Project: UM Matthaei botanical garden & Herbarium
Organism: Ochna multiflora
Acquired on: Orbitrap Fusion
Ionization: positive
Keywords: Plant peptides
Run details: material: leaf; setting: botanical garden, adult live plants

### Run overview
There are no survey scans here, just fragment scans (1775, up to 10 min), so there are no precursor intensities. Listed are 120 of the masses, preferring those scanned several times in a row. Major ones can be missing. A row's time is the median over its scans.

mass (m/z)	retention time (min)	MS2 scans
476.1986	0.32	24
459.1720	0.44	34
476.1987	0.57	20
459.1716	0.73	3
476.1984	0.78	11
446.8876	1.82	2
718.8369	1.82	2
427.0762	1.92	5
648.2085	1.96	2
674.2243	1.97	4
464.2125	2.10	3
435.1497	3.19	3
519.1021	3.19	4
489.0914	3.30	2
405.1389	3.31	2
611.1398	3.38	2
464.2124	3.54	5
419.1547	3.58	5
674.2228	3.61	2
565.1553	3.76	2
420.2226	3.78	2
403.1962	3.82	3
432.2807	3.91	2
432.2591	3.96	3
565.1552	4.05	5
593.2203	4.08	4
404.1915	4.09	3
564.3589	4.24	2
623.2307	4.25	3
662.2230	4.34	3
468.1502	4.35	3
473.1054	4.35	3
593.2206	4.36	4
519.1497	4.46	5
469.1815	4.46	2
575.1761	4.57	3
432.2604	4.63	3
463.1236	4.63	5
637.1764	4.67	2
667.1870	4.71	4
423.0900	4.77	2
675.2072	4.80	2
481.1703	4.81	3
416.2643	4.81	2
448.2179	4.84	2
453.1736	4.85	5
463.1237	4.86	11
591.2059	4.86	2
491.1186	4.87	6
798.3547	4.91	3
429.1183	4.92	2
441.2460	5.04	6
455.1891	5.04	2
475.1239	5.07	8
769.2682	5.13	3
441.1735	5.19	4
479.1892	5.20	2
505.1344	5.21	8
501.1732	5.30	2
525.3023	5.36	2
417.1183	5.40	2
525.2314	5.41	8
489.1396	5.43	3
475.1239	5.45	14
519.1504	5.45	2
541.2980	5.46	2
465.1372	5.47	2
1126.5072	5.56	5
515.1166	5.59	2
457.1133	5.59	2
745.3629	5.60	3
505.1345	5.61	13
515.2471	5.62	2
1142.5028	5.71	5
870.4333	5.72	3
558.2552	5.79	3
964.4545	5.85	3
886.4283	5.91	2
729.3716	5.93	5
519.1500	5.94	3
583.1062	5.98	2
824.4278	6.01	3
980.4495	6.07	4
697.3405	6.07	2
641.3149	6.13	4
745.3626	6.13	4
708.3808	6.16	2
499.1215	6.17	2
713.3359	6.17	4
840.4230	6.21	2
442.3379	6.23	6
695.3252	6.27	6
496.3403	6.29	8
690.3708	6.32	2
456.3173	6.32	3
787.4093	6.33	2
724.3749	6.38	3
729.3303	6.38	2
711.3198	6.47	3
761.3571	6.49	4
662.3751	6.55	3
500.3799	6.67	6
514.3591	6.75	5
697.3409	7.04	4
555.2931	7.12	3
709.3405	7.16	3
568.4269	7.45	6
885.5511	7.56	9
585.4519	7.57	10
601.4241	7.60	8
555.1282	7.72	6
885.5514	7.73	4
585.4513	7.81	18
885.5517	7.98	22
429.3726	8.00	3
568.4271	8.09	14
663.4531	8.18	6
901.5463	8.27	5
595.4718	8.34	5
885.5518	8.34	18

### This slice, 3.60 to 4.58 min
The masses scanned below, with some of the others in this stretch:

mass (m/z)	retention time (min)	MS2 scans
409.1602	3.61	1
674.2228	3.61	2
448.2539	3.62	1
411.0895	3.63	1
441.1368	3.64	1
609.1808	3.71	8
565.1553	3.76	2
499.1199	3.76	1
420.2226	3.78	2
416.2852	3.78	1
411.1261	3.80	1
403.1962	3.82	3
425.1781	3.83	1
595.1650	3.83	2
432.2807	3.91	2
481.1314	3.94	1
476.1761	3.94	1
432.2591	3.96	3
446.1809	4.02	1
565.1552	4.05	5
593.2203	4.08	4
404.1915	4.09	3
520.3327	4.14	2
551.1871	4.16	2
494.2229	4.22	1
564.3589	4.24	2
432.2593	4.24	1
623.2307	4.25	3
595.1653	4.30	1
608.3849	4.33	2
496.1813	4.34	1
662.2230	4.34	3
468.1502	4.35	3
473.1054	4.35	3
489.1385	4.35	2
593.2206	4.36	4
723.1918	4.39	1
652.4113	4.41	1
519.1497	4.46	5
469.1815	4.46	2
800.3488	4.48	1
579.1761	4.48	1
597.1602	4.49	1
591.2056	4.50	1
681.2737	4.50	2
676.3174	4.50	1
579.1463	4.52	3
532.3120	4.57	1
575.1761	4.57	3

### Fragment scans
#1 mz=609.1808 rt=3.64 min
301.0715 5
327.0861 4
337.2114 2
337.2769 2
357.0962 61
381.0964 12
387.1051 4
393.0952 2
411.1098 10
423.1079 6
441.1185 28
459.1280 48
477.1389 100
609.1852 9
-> Likely formula C28H32O15 ([M+H]+, ion C28H33O15+). Class: Flavonoids.
Fragment ions:
609.1852 = C28H33O15+ precursor
477.1389 = C23H25O11+
459.1280 = C23H23O10+
441.1185 = C23H21O9+
411.1098 = C22H19O8+
381.0964 = C21H17O7+
357.0962 = C19H17O7+
301.0715 = C16H13O6+

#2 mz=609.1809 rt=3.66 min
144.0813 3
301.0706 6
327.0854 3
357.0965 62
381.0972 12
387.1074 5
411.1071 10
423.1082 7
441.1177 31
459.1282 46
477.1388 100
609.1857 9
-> Likely formula C28H32O15 ([M+H]+, ion C28H33O15+).
Fragment ions:
609.1857 = C28H33O15+ precursor
477.1388 = C23H25O11+
459.1282 = C23H23O10+
441.1177 = C23H21O9+
411.1071 = C22H19O8+
387.1074 = C20H19O8+
381.0972 = C21H17O7+
357.0965 = C19H17O7+
301.0706 = C16H13O6+

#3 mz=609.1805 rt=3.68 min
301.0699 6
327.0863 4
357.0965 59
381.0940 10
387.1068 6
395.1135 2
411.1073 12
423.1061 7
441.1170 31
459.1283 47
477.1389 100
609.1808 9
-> Likely formula C28H32O15 ([M+H]+, ion C28H33O15+).
Fragment ions:
609.1808 = C28H33O15+ precursor
477.1389 = C23H25O11+
459.1283 = C23H23O10+
411.1073 = C22H19O8+
387.1068 = C20H19O8+
357.0965 = C19H17O7+

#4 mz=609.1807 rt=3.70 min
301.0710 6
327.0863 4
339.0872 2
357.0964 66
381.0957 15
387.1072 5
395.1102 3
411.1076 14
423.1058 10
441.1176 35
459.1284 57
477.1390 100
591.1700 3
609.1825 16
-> Likely formula C28H32O15 ([M+H]+, ion C28H33O15+).
Fragment ions:
609.1825 = C28H33O15+ precursor
477.1390 = C23H25O11+
459.1284 = C23H23O10+
441.1176 = C23H21O9+
411.1076 = C22H19O8+
387.1072 = C20H19O8+
357.0964 = C19H17O7+
327.0863 = C18H15O6+
301.0710 = C16H13O6+

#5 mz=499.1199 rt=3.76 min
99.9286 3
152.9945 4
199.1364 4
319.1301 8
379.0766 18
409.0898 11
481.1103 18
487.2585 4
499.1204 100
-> Tentative composition C23H24NaO11+.
Possible structures for C23H24O11 [M+Na]+ (probability):
0.12 COc1ccc(-c2cc(=O)c3c(O)c(OC)c(O)c(C4OC(CO)C(O)C(O)C4O)c3o2)cc1
0.88 something else
Fragment ions:
499.1204 = C23H24NaO11+ precursor
481.1103 = C23H22NaO10+ (loss of H2O)
409.0898 = C20H18NaO8+ (loss of C3H6O3)
319.1301 = C19H20NaO3+

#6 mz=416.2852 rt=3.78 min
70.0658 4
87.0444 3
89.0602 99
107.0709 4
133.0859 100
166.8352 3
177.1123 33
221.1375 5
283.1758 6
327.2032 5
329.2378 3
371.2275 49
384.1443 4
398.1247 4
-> Likely formula C18H38O9 ([M+NH4]+, ion C18H42NO9+).
Possible structures for C18H38O9 [M+NH4]+ (probability):
0.41 3,6,9,12,15,18,21,24-octaoxahexacosan-1-ol, CCOCCOCCOCCOCCOCCOCCOCCOCCO
0.59 something else
Fragment ions:
371.2275 = C16H35O9+ (loss of C2H7N)
327.2032 = C14H31O8+ (loss of C4H11NO)
283.1758 = C12H27O7+
177.1123 = C8H17O4+
133.0859 = C6H13O3+
89.0602 = C4H9O2+

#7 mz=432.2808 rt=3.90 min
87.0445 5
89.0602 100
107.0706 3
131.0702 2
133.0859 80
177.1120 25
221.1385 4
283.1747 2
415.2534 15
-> [M+NH4]+ of C18H38O10, probably Nonaethylene glycol, OCCOCCOCCOCCOCCOCCOCCOCCOCCO.
Possible structures for C18H38O10 [M+NH4]+ (probability):
0.88 Nonaethylene glycol, OCCOCCOCCOCCOCCOCCOCCOCCOCCO
0.12 something else
Fragment ions:
415.2534 = C18H39O10+ (loss of NH3)
177.1120 = C8H17O4+ from *CCOCCOCCOCCO
133.0859 = C6H13O3+ from *CCOCCOCCO
89.0602 = C4H9O2+ from *CCOCCO
87.0445 = C4H7O2+

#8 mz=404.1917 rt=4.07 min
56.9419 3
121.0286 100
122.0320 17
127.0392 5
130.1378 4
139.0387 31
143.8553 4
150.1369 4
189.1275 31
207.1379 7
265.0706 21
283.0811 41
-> Likely formula C18H26O9 ([M+NH4]+, ion C18H30NO9+). Class: Fatty Acyls.
Fragment ions:
207.1379 = C13H19O2+
189.1275 = C13H17O+
139.0387 = C7H7O3+
127.0392 = C6H7O3+
121.0286 = C7H5O2+

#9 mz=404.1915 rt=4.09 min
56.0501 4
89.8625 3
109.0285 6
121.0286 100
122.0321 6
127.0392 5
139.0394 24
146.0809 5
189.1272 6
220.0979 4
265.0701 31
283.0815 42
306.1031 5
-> Likely formula C18H26O9 ([M+NH4]+, ion C18H30NO9+).
Fragment ions:
220.0979 = C12H14NO3+
189.1272 = C13H17O+
139.0394 = C7H7O3+
127.0392 = C6H7O3+
121.0286 = C7H5O2+
109.0285 = C6H5O2+

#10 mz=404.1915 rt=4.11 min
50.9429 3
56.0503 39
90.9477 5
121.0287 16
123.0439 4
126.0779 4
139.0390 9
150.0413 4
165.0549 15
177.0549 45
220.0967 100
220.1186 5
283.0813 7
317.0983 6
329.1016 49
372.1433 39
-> The ion is C18H30NO9+. This scan alone may not settle the call.
Fragment ions:
372.1433 = C17H24O9+•
220.1186 = C9H18NO5+
220.0967 = C12H14NO3+
177.0549 = C10H9O3+
165.0549 = C9H9O3+
139.0390 = C7H7O3+
123.0439 = C7H7O2+
121.0287 = C7H5O2+

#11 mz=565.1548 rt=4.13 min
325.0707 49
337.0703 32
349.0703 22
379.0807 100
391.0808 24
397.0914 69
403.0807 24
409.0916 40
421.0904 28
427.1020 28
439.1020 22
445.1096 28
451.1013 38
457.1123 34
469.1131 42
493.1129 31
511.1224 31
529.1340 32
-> The ion is C26H29O14+.
Fragment ions:
529.1340 = C26H25O12+ (loss of 2 H2O)
511.1224 = C26H23O11+ (loss of 3 H2O)
493.1129 = C26H21O10+
469.1131 = C24H21O10+
457.1123 = C23H21O10+
439.1020 = C23H19O9+
427.1020 = C22H19O9+
403.0807 = C23H15O7+
397.0914 = C21H17O8+
337.0703 = C19H13O6+
325.0707 = C18H13O6+

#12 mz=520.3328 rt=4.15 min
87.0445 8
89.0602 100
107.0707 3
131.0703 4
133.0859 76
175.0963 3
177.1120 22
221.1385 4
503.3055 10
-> [M+NH4]+ of undecaethylene glycol (C22H46O12); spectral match. OCCOCCOCCOCCOCCOCCOCCOCCOCCOCCOCCO A positional isomer or stereoisomer could give the same spectrum.
Fragment ions:
503.3055 = C22H47O12+ (loss of NH3)
221.1385 = C10H21O5+ from *CCOCCOCCOCCOCCO
177.1120 = C8H17O4+ from *CCOCCOCCOCCO
175.0963 = C8H15O4+
133.0859 = C6H13O3+ from *CCOCCOCCO
131.0703 = C6H11O3+
89.0602 = C4H9O2+ from *CCOCCO
87.0445 = C4H7O2+

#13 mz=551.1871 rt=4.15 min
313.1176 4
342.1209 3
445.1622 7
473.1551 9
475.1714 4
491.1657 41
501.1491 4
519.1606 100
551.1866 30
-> Neutral losses: CH4O to 519.1606, C2H4O2 to 491.1657. Tentative formulas, best first: C25H31N2O12+, score 0.86. If right, neutral C25H30N2O12, [M+H]+. Under C25H31N2O12+: fragments: 519.1606 C24H27N2O11+, 491.1657 C23H27N2O10+, 475.1714 C23H27N2O9+, 473.1551 C23H25N2O9+, 445.1622 C22H25N2O8+.

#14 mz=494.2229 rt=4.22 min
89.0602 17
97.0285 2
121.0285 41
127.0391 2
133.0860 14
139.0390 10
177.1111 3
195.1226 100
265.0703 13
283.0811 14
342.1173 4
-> Tentative composition C21H36NO12+.
Fragment ions:
265.0703 = C13H13O6+
195.1226 = C8H19O5+
139.0390 = C7H7O3+
133.0860 = C6H13O3+
121.0285 = C7H5O2+
89.0602 = C4H9O2+

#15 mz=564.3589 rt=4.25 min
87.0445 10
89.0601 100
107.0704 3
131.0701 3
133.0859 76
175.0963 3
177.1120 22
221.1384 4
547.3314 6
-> Neutral formula C24H50O13 ([M+NH4]+); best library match dodecaethylene glycol, SMILES OCCOCCOCCOCCOCCOCCOCCOCCOCCOCCOCCOCCO. Regioisomers cannot be ruled out by MS2.
Fragment ions:
547.3314 = C24H51O13+ (loss of NH3)
221.1384 = C10H21O5+ from *CCOCCOCCOCCOCCO
177.1120 = C8H17O4+ from *CCOCCOCCOCCO
175.0963 = C8H15O4+
133.0859 = C6H13O3+ from *CCOCCOCCO
131.0701 = C6H11O3+
89.0601 = C4H9O2+ from *CCOCCO
87.0445 = C4H7O2+

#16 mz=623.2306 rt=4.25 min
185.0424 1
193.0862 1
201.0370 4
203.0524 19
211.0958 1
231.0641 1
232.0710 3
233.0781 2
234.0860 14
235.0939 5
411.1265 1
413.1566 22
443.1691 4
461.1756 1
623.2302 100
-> Likely formula C28H40O14 ([M+Na]+, ion C28H40NaO14+).
Possible structures for C28H40O14 [M+Na]+ (probability):
0.19 COc1cc(C(OC2OC(CO)C(O)C(O)C2O)C(CO)Oc2c(OC)cc(CCCO)cc2OC)cc(OC)c1O (in silico)
0.81 something else
Fragment ions:
623.2302 = C28H40NaO14+ precursor
443.1691 = C22H28NaO8+
413.1566 = C21H26NaO7+
411.1265 = C17H24NaO10+
235.0939 = C11H16NaO4+
234.0860 = C11H15NaO4+•
233.0781 = C11H14NaO4+
232.0710 = C11H13NaO4+•
203.0524 = C6H12NaO6+
201.0370 = C6H10NaO6+
185.0424 = C6H10NaO5+

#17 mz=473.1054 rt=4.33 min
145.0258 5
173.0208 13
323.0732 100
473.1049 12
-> Likely formula C21H22O11 ([M+Na]+, ion C21H22NaO11+).
Fragment ions:
473.1049 = C21H22NaO11+ precursor
323.0732 = C13H16NaO8+
173.0208 = C8H6NaO3+
145.0258 = C7H6NaO2+

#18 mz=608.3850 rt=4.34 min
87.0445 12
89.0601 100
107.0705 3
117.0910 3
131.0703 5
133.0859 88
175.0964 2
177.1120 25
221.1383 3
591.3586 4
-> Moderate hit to HO-PEG13-OH, O(CCOCCOCCOCCOCCO)CCOCCOCCOCCOCCOCCOCCOCCO; C26H54O14 as [M+NH4]+. The formula is firmer than the structure.
Fragment ions:
221.1383 = C10H21O5+
177.1120 = C8H17O4+
133.0859 = C6H13O3+
117.0910 = C6H13O2+
89.0601 = C4H9O2+
87.0445 = C4H7O2+

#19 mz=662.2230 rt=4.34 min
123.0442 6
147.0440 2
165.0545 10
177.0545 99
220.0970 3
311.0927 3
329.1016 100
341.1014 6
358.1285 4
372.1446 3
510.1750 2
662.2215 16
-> Tentative composition C35H36NO12+.
Fragment ions:
662.2215 = C35H36NO12+ precursor
341.1014 = C19H17O6+
329.1016 = C18H17O6+
177.0545 = C10H9O3+
165.0545 = C9H9O3+
123.0442 = C7H7O2+

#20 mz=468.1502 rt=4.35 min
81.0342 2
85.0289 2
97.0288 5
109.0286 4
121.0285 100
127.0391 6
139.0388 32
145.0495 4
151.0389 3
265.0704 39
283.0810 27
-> Elutes with scan 17, and the two masses fit one molecule, C21H22O11, as [M+Na]+ there and [M+NH4]+ here. That would make the ion C21H26NO11+.
Fragment ions:
283.0810 = C13H15O7+
265.0704 = C13H13O6+
145.0495 = C6H9O4+
139.0388 = C7H7O3+
127.0391 = C6H7O3+
121.0285 = C7H5O2+
109.0286 = C6H5O2+
97.0288 = C5H5O2+
85.0289 = C4H5O2+
81.0342 = C5H5O+

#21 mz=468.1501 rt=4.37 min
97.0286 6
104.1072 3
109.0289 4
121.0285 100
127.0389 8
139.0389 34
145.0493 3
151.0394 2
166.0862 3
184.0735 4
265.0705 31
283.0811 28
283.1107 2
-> Appears at about the same time as scan 17, and together they fit one molecule, C21H22O11, as [M+Na]+ there and [M+NH4]+ here. So this ion is probably C21H26NO11+.
Fragment ions:
283.0811 = C13H15O7+
265.0705 = C13H13O6+
145.0493 = C6H9O4+
139.0389 = C7H7O3+
127.0389 = C6H7O3+
121.0285 = C7H5O2+
109.0289 = C6H5O2+
97.0286 = C5H5O2+

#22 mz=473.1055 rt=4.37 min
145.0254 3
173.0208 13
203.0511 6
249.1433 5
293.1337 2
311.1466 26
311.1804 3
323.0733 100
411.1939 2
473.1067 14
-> Likely formula C21H22O11 ([M+Na]+, ion C21H22NaO11+). This ion alone may not settle the call.
Fragment ions:
473.1067 = C21H22NaO11+ precursor
323.0733 = C13H16NaO8+
173.0208 = C8H6NaO3+

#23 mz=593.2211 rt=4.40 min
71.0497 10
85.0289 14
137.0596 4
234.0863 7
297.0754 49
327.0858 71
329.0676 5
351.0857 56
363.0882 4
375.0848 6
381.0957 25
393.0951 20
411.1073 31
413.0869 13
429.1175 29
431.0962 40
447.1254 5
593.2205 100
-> Tentatively COc1cc(C(O)C(CO)Oc2c(OC)cc(CCCO)cc2OC)ccc1OC1OC(CO)C(O)C(O)C1O or a related isomer (C27H38O13, [M+Na]+). This scan alone may not settle the call.
Possible structures for C27H38O13 [M+Na]+ (probability):
0.33 COc1cc(C(O)C(CO)Oc2c(OC)cc(CCCO)cc2OC)ccc1OC1OC(CO)C(O)C(O)C1O
0.67 something else
Fragment ions:
593.2205 = C27H38NaO13+ precursor
447.1254 = C20H24NaO10+
431.0962 = C19H20NaO10+
429.1175 = C20H22NaO9+
327.0858 = C16H16NaO6+
297.0754 = C17H13O5+
234.0863 = C11H15NaO4+•
137.0596 = C8H9O2+
85.0289 = C4H5O2+
71.0497 = C4H7O+

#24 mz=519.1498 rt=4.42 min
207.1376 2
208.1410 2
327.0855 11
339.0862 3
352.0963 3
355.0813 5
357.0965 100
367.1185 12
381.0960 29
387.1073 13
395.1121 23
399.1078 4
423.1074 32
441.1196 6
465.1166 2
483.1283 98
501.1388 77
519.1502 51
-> Likely formula C25H26O12 ([M+H]+, ion C25H27O12+).
Fragment ions:
519.1502 = C25H27O12+ precursor
501.1388 = C25H25O11+ (loss of H2O)
483.1283 = C25H23O10+ (loss of 2 H2O)
441.1196 = C23H21O9+ (loss of C2H6O3)
423.1074 = C23H19O8+
395.1121 = C22H19O7+
387.1073 = C20H19O8+
367.1185 = C21H19O6+
357.0965 = C19H17O7+
355.0813 = C19H15O7+

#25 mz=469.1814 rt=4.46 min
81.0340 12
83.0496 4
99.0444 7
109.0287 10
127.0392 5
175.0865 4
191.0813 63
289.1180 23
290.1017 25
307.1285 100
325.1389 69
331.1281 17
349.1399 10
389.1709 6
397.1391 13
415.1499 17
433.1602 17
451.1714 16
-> Tentative composition C21H29N2O10+.
Fragment ions:
451.1714 = C21H27N2O9+ (loss of H2O)
433.1602 = C21H25N2O8+ (loss of 2 H2O)
415.1499 = C21H23N2O7+ (loss of 3 H2O)
397.1391 = C21H21N2O6+
389.1709 = C20H25N2O6+ (loss of CH4O4)
349.1399 = C17H21N2O6+
331.1281 = C14H21NO8+•
325.1389 = C15H21N2O6+
307.1285 = C15H19N2O5+
289.1180 = C15H17N2O4+
191.0813 = C10H11N2O2+
175.0865 = C10H11N2O+
127.0392 = C6H7O3+
109.0287 = C6H5O2+
99.0444 = C5H7O2+
83.0496 = C5H7O+
81.0340 = C5H5O+

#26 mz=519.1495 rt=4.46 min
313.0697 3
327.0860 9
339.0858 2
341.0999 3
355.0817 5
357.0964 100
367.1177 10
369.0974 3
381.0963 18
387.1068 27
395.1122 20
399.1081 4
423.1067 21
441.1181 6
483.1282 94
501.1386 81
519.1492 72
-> The ion is C25H27O12+.
Fragment ions:
519.1492 = C25H27O12+ precursor
501.1386 = C25H25O11+ (loss of H2O)
483.1282 = C25H23O10+ (loss of 2 H2O)
441.1181 = C23H21O9+ (loss of C2H6O3)
423.1067 = C23H19O8+
395.1122 = C22H19O7+
387.1068 = C20H19O8+
381.0963 = C21H17O7+
367.1177 = C21H19O6+
357.0964 = C19H17O7+
355.0817 = C19H15O7+
327.0860 = C18H15O6+

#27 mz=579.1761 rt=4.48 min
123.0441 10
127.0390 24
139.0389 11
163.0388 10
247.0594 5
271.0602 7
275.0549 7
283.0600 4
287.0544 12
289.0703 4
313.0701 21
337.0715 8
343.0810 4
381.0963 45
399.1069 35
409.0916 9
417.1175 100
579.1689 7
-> By mass alone: 127.0390 C6H7O3+, 123.0441 C7H7O2+.

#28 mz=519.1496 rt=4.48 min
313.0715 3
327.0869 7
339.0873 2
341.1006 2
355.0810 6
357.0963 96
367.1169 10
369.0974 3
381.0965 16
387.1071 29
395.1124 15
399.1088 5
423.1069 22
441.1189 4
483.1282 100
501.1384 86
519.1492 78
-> Likely formula C25H26O12 ([M+H]+, ion C25H27O12+).
Fragment ions:
519.1492 = C25H27O12+ precursor
501.1384 = C25H25O11+ (loss of H2O)
483.1282 = C25H23O10+ (loss of 2 H2O)
441.1189 = C23H21O9+ (loss of C2H6O3)
423.1069 = C23H19O8+
399.1088 = C21H19O8+
395.1124 = C22H19O7+
387.1071 = C20H19O8+
381.0965 = C21H17O7+
367.1169 = C21H19O6+
357.0963 = C19H17O7+
355.0810 = C19H15O7+
327.0869 = C18H15O6+

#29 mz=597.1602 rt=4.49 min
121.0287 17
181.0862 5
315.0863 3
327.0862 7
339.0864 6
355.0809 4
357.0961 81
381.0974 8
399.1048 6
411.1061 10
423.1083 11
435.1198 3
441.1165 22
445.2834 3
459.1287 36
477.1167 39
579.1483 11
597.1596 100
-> Tentative formulas, best first: C28H30NaO13+, score 0.16.

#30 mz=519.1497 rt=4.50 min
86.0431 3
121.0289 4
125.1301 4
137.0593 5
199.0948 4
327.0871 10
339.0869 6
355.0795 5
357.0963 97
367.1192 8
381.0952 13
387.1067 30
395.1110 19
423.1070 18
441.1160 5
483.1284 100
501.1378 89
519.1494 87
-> Likely formula C25H26O12 ([M+H]+, ion C25H27O12+).
Fragment ions:
519.1494 = C25H27O12+ precursor
483.1284 = C25H23O10+ (loss of 2 H2O)
423.1070 = C23H19O8+
387.1067 = C20H19O8+
367.1192 = C21H19O6+
357.0963 = C19H17O7+
339.0869 = C19H15O6+
327.0871 = C18H15O6+
137.0593 = C8H9O2+

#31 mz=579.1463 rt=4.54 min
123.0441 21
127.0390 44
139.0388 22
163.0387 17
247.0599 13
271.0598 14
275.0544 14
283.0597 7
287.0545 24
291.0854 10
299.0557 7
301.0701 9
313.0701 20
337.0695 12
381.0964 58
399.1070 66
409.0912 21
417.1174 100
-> By mass alone: 127.0390 C6H7O3+, 123.0441 C7H7O2+. Tentative formulas, best first: C28H28NaO12+, score 0.25.

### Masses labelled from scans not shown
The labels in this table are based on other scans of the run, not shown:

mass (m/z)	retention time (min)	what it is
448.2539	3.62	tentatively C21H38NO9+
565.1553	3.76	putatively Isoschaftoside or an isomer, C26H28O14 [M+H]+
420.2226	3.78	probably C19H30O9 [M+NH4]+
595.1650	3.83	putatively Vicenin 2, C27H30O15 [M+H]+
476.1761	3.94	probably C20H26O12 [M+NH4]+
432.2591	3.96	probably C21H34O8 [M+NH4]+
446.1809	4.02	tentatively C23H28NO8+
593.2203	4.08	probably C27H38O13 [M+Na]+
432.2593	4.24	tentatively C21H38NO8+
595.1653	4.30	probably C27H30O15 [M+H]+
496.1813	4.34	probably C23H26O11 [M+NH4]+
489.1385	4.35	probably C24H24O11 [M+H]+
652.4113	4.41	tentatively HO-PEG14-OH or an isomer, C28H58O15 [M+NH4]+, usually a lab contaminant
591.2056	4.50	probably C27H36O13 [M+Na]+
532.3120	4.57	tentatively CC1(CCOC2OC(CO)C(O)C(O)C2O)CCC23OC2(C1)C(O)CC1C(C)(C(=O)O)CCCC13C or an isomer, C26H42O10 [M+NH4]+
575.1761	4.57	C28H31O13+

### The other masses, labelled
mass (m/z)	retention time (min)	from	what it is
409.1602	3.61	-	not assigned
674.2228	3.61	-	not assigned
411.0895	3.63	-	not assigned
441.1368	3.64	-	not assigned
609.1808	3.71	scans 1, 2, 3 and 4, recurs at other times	probably C28H32O15 [M+H]+ (perhaps background, or a peak's tail)
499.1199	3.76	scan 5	tentatively C23H24NaO11+
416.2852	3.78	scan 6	probably C18H38O9 [M+NH4]+
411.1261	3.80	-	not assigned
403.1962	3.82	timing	probably [M+H]+ of the molecule that gives 420.2226 (C19H30O9)
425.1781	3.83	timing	probably [M+Na]+ of the molecule that gives 420.2226 (C19H30O9)
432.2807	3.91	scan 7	likely Nonaethylene glycol, C18H38O10 [M+NH4]+, usually a lab contaminant
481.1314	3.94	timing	probably [M+Na]+ of the molecule that gives 476.1761 (C20H26O12)
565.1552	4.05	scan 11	C26H29O14+
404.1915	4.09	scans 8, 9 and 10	probably C18H26O9 [M+NH4]+
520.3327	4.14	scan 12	putatively undecaethylene glycol, C22H46O12 [M+NH4]+, usually a lab contaminant
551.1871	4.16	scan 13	not assigned
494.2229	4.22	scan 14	tentatively C21H36NO12+
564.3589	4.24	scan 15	putatively dodecaethylene glycol, C24H50O13 [M+NH4]+, usually a lab contaminant
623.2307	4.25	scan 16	probably C28H40O14 [M+Na]+
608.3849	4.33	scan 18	tentatively HO-PEG13-OH or an isomer, C26H54O14 [M+NH4]+, usually a lab contaminant
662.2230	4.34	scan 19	tentatively C35H36NO12+
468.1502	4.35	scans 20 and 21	probably C21H22O11 [M+NH4]+
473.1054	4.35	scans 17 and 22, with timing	probably [M+Na]+ of the molecule that gives 468.1502 (C21H22O11)
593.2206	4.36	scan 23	tentatively COc1cc(C(O)C(CO)Oc2c(OC)cc(CCCO)cc2OC)ccc1OC1OC(CO)C(O)C(O)C1O or an isomer, C27H38O13 [M+Na]+
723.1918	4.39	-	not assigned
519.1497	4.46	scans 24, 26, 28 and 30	probably C25H26O12 [M+H]+
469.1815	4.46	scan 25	tentatively C21H29N2O10+
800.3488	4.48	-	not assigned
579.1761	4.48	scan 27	not assigned
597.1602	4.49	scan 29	not assigned
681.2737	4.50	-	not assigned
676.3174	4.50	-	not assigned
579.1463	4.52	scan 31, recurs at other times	not assigned (perhaps background, or a peak's tail)

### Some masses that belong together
- At 3.78 min, 3 masses probably come from one molecule, C19H30O9: 420.2226 [M+NH4]+, 403.1962 [M+H]+ and 425.1781 [M+Na]+.
- At 3.94 min, 2 masses probably come from one molecule, C20H26O12: 476.1761 [M+NH4]+ and 481.1314 [M+Na]+.
- At 4.35 min, 2 masses probably come from one molecule, C21H22O11: 468.1502 [M+NH4]+ and 473.1054 [M+Na]+.